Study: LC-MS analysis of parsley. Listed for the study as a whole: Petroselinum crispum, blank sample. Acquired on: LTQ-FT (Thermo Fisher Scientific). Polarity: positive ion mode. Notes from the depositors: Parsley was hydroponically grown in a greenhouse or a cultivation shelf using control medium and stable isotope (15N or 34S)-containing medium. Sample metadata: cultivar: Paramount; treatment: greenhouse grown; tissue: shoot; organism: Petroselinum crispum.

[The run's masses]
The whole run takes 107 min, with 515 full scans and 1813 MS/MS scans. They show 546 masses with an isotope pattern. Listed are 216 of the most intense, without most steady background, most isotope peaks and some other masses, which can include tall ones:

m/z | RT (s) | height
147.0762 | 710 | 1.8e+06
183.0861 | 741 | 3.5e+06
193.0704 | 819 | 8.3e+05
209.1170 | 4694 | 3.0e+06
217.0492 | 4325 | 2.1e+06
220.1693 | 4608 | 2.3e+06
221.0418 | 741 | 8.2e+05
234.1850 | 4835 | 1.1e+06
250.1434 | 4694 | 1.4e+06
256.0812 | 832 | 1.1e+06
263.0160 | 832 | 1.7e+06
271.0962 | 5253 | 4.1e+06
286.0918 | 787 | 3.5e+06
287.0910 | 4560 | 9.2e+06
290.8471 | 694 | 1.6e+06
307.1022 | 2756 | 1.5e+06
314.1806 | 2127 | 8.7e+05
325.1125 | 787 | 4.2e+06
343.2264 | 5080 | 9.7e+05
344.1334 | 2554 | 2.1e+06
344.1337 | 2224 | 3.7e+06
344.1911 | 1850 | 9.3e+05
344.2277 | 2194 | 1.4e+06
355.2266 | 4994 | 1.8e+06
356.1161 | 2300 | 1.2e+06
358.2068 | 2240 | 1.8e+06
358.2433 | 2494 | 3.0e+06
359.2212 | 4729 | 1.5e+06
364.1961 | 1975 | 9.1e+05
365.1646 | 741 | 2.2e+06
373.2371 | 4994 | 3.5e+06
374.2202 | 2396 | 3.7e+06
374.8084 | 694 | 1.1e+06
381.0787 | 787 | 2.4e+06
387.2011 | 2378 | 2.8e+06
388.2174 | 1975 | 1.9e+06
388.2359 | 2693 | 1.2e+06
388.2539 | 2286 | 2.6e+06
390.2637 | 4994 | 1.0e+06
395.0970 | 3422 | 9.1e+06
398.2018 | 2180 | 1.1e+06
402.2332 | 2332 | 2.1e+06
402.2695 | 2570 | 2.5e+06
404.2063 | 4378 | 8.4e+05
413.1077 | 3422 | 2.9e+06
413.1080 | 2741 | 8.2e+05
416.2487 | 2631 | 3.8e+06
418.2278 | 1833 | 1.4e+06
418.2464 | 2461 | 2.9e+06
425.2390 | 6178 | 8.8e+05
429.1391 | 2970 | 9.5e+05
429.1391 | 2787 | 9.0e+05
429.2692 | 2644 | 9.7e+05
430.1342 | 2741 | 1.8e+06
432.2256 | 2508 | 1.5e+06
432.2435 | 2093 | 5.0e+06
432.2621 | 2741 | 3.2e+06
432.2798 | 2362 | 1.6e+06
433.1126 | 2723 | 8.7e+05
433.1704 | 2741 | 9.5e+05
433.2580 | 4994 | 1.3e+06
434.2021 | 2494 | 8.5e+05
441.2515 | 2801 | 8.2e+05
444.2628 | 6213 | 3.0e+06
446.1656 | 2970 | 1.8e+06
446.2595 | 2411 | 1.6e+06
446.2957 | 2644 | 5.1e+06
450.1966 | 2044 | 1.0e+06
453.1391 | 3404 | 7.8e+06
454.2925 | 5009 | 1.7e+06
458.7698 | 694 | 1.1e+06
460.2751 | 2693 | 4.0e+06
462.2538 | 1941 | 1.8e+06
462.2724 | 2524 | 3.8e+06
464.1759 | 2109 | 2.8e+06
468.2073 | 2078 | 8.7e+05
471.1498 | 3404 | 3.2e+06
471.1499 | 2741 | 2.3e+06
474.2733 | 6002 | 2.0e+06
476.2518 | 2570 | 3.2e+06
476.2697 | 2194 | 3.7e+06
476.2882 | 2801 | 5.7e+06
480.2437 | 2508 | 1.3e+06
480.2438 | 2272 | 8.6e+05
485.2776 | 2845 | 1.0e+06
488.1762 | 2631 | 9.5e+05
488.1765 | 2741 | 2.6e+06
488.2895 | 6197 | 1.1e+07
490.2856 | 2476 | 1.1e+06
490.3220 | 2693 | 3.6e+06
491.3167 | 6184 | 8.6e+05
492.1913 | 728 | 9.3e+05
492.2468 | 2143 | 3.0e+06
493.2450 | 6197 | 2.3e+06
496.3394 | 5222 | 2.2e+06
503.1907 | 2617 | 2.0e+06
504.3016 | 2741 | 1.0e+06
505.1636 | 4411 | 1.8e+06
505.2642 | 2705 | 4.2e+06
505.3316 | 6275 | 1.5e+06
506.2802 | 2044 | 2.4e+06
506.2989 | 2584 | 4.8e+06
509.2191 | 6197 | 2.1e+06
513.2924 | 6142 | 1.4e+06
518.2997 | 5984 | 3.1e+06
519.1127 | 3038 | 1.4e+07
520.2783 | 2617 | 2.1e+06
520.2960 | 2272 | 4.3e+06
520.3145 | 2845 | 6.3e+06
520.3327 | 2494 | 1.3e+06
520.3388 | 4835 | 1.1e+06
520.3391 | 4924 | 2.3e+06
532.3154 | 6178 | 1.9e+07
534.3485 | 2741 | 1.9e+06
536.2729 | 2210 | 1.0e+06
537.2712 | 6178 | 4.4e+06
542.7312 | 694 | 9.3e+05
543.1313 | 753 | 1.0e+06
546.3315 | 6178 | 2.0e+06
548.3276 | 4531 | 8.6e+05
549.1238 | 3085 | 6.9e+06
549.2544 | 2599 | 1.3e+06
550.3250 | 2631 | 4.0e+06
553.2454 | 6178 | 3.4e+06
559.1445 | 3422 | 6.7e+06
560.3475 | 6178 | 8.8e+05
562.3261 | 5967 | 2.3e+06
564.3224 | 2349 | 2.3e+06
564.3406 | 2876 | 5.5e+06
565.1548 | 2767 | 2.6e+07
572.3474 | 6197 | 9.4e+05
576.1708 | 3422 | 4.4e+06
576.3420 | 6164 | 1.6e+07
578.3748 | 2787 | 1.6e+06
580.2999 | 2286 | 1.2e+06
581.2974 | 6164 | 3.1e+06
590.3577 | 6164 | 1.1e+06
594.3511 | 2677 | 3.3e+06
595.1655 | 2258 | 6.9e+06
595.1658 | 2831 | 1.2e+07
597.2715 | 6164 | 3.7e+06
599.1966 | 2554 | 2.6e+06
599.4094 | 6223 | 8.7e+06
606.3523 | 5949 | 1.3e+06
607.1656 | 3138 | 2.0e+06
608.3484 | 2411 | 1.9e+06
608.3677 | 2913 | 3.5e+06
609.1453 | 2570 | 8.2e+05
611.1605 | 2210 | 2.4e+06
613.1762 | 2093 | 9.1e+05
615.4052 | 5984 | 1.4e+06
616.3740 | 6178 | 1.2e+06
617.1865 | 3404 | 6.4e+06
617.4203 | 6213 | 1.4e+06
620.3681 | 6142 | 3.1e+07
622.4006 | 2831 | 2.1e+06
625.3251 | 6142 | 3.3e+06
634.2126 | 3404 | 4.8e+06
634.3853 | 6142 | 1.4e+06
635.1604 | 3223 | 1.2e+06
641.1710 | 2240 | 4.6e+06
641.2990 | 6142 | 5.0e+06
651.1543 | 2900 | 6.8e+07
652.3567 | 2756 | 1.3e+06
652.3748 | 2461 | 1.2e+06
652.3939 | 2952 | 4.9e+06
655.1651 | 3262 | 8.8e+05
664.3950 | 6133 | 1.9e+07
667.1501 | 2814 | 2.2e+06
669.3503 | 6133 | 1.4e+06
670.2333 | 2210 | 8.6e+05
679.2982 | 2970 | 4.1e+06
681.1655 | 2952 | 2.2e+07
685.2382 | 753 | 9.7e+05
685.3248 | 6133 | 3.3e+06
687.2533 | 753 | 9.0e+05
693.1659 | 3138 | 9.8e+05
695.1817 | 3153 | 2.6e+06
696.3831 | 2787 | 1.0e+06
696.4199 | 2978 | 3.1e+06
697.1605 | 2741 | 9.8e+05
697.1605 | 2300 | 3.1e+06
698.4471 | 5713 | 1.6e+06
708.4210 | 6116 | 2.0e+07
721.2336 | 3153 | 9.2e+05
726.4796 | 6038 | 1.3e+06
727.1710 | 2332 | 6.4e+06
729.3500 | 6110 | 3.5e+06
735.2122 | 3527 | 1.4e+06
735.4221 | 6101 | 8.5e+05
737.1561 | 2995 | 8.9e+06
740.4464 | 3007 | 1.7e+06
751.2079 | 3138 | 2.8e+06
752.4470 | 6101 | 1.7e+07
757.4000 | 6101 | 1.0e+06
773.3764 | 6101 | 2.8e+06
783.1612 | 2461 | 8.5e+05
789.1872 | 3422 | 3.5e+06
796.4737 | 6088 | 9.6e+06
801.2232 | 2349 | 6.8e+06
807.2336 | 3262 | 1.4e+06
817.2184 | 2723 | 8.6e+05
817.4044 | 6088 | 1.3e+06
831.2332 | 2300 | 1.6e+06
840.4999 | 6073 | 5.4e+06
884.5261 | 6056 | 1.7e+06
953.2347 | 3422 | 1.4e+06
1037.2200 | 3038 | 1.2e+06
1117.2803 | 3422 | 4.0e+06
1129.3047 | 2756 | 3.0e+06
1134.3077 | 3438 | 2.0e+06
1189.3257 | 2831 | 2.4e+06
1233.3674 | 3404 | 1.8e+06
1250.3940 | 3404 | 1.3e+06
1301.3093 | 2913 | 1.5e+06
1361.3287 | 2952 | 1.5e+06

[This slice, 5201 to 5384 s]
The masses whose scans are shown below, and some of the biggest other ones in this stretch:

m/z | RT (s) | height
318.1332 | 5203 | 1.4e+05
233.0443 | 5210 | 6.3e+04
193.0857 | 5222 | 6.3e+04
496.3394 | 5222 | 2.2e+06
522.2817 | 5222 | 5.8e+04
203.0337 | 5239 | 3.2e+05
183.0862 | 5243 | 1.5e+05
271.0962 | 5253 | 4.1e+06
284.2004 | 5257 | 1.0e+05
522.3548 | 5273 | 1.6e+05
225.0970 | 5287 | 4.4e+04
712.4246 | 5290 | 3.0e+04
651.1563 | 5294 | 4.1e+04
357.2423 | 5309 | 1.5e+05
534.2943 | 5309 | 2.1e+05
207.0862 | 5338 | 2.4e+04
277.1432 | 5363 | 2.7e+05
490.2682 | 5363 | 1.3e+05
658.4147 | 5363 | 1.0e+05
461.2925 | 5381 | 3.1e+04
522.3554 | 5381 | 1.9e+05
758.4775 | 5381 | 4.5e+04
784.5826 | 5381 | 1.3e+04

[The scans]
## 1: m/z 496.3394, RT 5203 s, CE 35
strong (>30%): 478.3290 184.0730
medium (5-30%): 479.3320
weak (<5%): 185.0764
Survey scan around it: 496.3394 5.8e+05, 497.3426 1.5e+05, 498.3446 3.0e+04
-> Composition C24H51NO7P+; not identified further.
Peak formulas, by exact mass:
- 184.0730 C5H15NO4P+
- 478.3290 C24H49NO6P+ (H2O lost)

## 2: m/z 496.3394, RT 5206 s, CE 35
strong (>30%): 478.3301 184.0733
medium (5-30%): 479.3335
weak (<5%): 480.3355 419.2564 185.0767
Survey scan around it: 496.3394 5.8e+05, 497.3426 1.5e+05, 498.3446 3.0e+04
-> Composition C24H51NO7P+; not identified further.
Peak formulas, by exact mass:
- 184.0733 C5H15NO4P+
- 478.3301 C24H49NO6P+ (H2O lost)

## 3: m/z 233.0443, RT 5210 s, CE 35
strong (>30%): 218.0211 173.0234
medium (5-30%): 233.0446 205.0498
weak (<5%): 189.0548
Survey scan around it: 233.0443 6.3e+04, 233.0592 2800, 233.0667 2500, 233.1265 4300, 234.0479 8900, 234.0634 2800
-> Likely formula C12H8O5 ([M+H]+, ion C12H9O5+).
Peak formulas, by exact mass:
- 189.0548 C11H9O3+ (CO2 lost)
- 205.0498 C11H9O4+ (CO lost)
- 218.0211 C11H6O5+•
- 233.0446 precursor
Chance of each structure for C12H8O5 [M+H]+:
- 0.16 COc1c2c(cc3ccc(=O)oc13)C1OC1O2
- 0.08 8-Hydroxybergapten, COc1c2ccoc2c(O)c2oc(=O)ccc12
- 0.04 5-Hydroxyxanthotoxin, COc1c2occc2c(O)c2ccc(=O)oc12
- 0.72 other

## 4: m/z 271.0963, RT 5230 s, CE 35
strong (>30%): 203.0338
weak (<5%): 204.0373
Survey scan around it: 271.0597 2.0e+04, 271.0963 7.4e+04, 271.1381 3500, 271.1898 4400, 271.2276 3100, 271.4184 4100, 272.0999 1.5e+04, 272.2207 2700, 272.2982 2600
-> Composition C16H15O4+; not identified further. Likely class: Coumarins and derivatives.
Peak formulas, by exact mass:
- 203.0338 C11H7O4+ (C5H8 lost)
Chance of each structure for C16H14O4 [M+H]+:
- 0.19 Imperatorin, CC(C)=CCOc1c2occc2cc2ccc(=O)oc12
- 0.11 isoimperatorin, CC(C)=CCOc1c2ccoc2cc2oc(=O)ccc12
- 0.70 other

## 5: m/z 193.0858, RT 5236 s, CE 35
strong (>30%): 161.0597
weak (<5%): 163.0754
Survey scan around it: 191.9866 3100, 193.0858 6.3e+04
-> Composition C11H13O3+; not identified further.
Peak formulas, by exact mass:
- 161.0597 C10H9O2+ (CH4O lost)
Chance of each structure for C11H12O3 [M+H]+:
- 0.20 methyl 4-methoxycinnamate, COC(=O)C=Cc1ccc(OC)cc1
- 0.80 other

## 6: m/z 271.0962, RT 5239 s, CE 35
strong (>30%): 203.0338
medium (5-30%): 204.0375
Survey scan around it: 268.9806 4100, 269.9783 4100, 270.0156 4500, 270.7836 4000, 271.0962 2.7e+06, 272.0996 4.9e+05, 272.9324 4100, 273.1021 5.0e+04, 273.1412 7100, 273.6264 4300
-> Composition C16H15O4+; not identified further. Likely class: Coumarins and derivatives.
Peak formulas, by exact mass:
- 203.0338 C11H7O4+ (C5H8 lost)
Chance of each structure for C16H14O4 [M+H]+:
- 0.19 Imperatorin, CC(C)=CCOc1c2occc2cc2ccc(=O)oc12
- 0.11 isoimperatorin, CC(C)=CCOc1c2ccoc2cc2oc(=O)ccc12
- 0.70 other

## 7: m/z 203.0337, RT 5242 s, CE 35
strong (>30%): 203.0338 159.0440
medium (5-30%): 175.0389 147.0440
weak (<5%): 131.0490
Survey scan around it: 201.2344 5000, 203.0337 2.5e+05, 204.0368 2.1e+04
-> Composition C11H7O4+; not identified further. Likely class: Coumarins and derivatives.
Peak formulas, by exact mass:
- 131.0490 C9H7O+ (C2O3 lost)
- 147.0440 C9H7O2+ (C2O2 lost)
- 159.0440 C10H7O2+ (CO2 lost)
- 175.0389 C10H7O3+ (CO lost)
- 203.0338 precursor

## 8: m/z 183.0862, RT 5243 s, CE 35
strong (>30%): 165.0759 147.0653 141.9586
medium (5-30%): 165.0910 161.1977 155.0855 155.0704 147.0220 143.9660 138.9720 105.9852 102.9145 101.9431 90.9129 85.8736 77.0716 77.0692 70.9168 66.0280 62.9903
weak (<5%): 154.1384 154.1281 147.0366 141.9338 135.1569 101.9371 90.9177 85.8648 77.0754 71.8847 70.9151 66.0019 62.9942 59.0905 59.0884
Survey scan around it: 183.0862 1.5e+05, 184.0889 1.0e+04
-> [M+H]+ of C6H14O6; probably Mannitol, OCC(O)C(O)C(O)C(O)CO or a near isomer.
Peak formulas, by exact mass:
- 147.0653 C6H11O4+ (2 H2O lost)
- 165.0759 C6H13O5+ (H2O lost)

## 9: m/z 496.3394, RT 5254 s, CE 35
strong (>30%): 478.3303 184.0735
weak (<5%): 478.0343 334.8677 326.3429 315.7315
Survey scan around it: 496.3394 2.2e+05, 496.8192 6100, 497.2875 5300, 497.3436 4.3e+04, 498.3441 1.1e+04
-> Composition C24H51NO7P+; not identified further. Likely class: Glycerophospholipids.
Peak formulas, by exact mass:
- 184.0735 C5H15NO4P+
- 478.3303 C24H49NO6P+ (H2O lost)

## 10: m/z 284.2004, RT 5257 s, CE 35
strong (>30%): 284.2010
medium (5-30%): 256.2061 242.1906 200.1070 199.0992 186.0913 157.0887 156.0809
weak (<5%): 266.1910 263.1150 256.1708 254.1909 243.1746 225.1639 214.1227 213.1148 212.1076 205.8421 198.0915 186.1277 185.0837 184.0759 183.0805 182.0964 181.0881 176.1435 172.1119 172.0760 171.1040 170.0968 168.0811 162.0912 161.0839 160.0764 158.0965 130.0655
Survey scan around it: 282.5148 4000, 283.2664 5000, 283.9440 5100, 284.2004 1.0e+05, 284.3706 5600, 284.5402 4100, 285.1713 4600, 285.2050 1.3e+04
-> Composition C19H26NO+; not identified further.
Peak formulas, by exact mass:
- 156.0809 C11H10N+
- 157.0887 C11H11N+•
- 158.0965 C11H12N+
- 168.0811 C12H10N+
- 170.0968 C12H12N+
- 172.0760 C11H10NO+
- 172.1119 C12H14N+
- 176.1435 C12H18N+
- 182.0964 C13H12N+
- 183.0805 C13H11O+
- 184.0759 C12H10NO+
- 186.0913 C12H12NO+ (C7H14 lost)
- 198.0915 C13H12NO+ (C6H14 lost)
- 199.0992 C13H13NO+•
- 200.1070 C13H14NO+ (C6H12 lost)
- 214.1227 C14H16NO+ (C5H10 lost)
- 225.1639 C17H21+ (C2H5NO lost)
- 242.1906 C17H24N+ (C2H2O lost)
- 243.1746 C17H23O+ (C2H3N lost)
- 254.1909 C18H24N+ (CH2O lost)
- 256.2061 C18H26N+ (CO lost)
- 266.1910 C19H24N+ (H2O lost)
- 284.2010 precursor

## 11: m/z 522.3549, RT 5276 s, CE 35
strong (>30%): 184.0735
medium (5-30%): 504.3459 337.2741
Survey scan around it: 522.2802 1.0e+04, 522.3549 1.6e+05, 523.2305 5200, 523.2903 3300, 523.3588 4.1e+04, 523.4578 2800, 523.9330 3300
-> Composition C26H53NO7P+; not identified further. Likely class: Glycerophospholipids.
Peak formulas, by exact mass:
- 184.0735 C5H15NO4P+
- 337.2741 C21H37O3+
- 504.3459 C26H51NO6P+ (H2O lost)

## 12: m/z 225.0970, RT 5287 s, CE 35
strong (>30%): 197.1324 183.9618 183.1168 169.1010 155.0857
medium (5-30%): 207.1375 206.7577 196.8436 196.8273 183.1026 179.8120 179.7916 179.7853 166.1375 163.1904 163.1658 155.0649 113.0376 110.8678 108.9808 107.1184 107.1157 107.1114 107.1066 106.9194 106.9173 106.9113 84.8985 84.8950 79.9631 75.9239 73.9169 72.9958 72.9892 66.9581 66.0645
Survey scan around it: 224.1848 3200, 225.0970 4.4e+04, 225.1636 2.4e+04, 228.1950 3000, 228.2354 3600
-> No formula scored well. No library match.

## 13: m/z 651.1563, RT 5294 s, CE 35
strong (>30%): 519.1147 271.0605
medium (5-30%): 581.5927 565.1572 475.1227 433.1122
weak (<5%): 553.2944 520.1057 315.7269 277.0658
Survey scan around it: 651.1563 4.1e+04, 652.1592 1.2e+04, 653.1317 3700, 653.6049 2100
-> Likely formula C29H30O17 ([M+H]+, ion C29H31O17+).
Peak formulas, by exact mass:
- 271.0605 C15H11O5+
- 433.1122 C21H21O10+
- 475.1227 C23H23O11+
- 519.1147 C24H23O13+
- 565.1572 C26H29O14+ (C3H2O3 lost)

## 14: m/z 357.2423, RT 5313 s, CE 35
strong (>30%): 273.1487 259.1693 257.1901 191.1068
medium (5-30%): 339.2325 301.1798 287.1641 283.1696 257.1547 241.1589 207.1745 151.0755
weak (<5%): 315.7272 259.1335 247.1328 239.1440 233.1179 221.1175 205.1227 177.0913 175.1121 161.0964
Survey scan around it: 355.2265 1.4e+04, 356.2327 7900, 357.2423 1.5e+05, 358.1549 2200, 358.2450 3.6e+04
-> Composition C23H33O3+; not identified further.
Peak formulas, by exact mass:
- 151.0755 C9H11O2+
- 191.1068 C12H15O2+
- 205.1227 C13H17O2+
- 207.1745 C14H23O+
- 221.1175 C13H17O3+
- 233.1179 C14H17O3+
- 241.1589 C17H21O+
- 257.1547 C17H21O2+
- 257.1901 C18H25O+
- 259.1335 C16H19O3+ (C7H14 lost)
- 259.1693 C17H23O2+ (C6H10O lost)
- 273.1487 C17H21O3+ (C6H12 lost)
- 283.1696 C19H23O2+ (C4H10O lost)
- 287.1641 C18H23O3+ (C5H10 lost)
- 301.1798 C19H25O3+ (C4H8 lost)
- 339.2325 C23H31O2+ (H2O lost)

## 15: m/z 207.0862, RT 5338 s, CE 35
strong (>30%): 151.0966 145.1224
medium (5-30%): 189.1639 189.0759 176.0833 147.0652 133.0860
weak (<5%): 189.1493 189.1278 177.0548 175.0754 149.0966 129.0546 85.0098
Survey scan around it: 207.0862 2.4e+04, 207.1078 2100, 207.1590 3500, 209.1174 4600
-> Likely formula C8H14O6 ([M+H]+, ion C8H15O6+).
Peak formulas, by exact mass:
- 133.0860 C6H13O3+ (C2H2O3 lost)
- 147.0652 C6H11O4+ (C2H4O2 lost)
- 151.0966 C6H15O4+ (C2O2 lost)
- 189.0759 C8H13O5+ (H2O lost)

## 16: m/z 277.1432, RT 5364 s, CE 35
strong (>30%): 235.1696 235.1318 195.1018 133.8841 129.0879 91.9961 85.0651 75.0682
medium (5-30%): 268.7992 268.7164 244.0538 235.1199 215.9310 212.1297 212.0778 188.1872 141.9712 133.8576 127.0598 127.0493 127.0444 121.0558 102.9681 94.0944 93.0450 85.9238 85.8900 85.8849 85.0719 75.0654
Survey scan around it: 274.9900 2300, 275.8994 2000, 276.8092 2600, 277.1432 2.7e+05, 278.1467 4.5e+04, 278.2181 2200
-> Ion formula probably C16H21O4+. Some main peaks are unassigned, so the spectrum may be mixed.

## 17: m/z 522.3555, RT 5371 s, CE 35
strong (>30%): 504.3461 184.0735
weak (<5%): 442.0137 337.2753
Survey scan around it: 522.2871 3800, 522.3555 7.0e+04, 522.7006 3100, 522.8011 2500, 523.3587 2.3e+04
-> Composition C26H53NO7P+; not identified further.
Peak formulas, by exact mass:
- 184.0735 C5H15NO4P+
- 337.2753 C21H37O3+
- 504.3461 C26H51NO6P+ (H2O lost)

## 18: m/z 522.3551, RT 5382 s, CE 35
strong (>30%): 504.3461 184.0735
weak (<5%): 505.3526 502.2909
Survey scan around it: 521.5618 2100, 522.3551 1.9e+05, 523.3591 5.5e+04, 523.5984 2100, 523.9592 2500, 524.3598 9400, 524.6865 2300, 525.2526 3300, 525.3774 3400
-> Composition C26H53NO7P+; not identified further. Likely class: Glycerophospholipids.
Peak formulas, by exact mass:
- 184.0735 C5H15NO4P+
- 504.3461 C26H51NO6P+ (H2O lost)

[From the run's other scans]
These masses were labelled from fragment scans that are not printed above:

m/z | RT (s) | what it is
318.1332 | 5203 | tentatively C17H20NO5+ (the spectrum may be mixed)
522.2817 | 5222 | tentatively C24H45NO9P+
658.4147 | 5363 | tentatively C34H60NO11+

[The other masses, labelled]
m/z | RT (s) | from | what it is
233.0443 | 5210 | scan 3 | probably C12H8O5 [M+H]+
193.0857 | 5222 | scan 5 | C11H13O3+
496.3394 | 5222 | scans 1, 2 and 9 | C24H51NO7P+
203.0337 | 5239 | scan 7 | C11H7O4+
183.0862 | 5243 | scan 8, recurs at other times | likely Mannitol or an isomer, C6H14O6 [M+H]+ (perhaps background, or a peak's tail)
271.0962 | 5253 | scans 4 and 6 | C16H15O4+
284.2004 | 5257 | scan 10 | C19H26NO+
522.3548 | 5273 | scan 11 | C26H53NO7P+
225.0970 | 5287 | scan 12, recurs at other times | unassigned (perhaps background, or a peak's tail)
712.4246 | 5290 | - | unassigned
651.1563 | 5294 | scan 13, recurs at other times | probably C29H30O17 [M+H]+ (perhaps background, or a peak's tail)
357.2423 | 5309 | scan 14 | C23H33O3+
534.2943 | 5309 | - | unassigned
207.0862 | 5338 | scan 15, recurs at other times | probably C8H14O6 [M+H]+ (perhaps background, or a peak's tail)
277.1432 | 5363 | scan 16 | tentatively C16H21O4+ (the spectrum may be mixed)
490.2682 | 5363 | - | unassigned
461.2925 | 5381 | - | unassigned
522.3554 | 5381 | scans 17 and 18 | C26H53NO7P+
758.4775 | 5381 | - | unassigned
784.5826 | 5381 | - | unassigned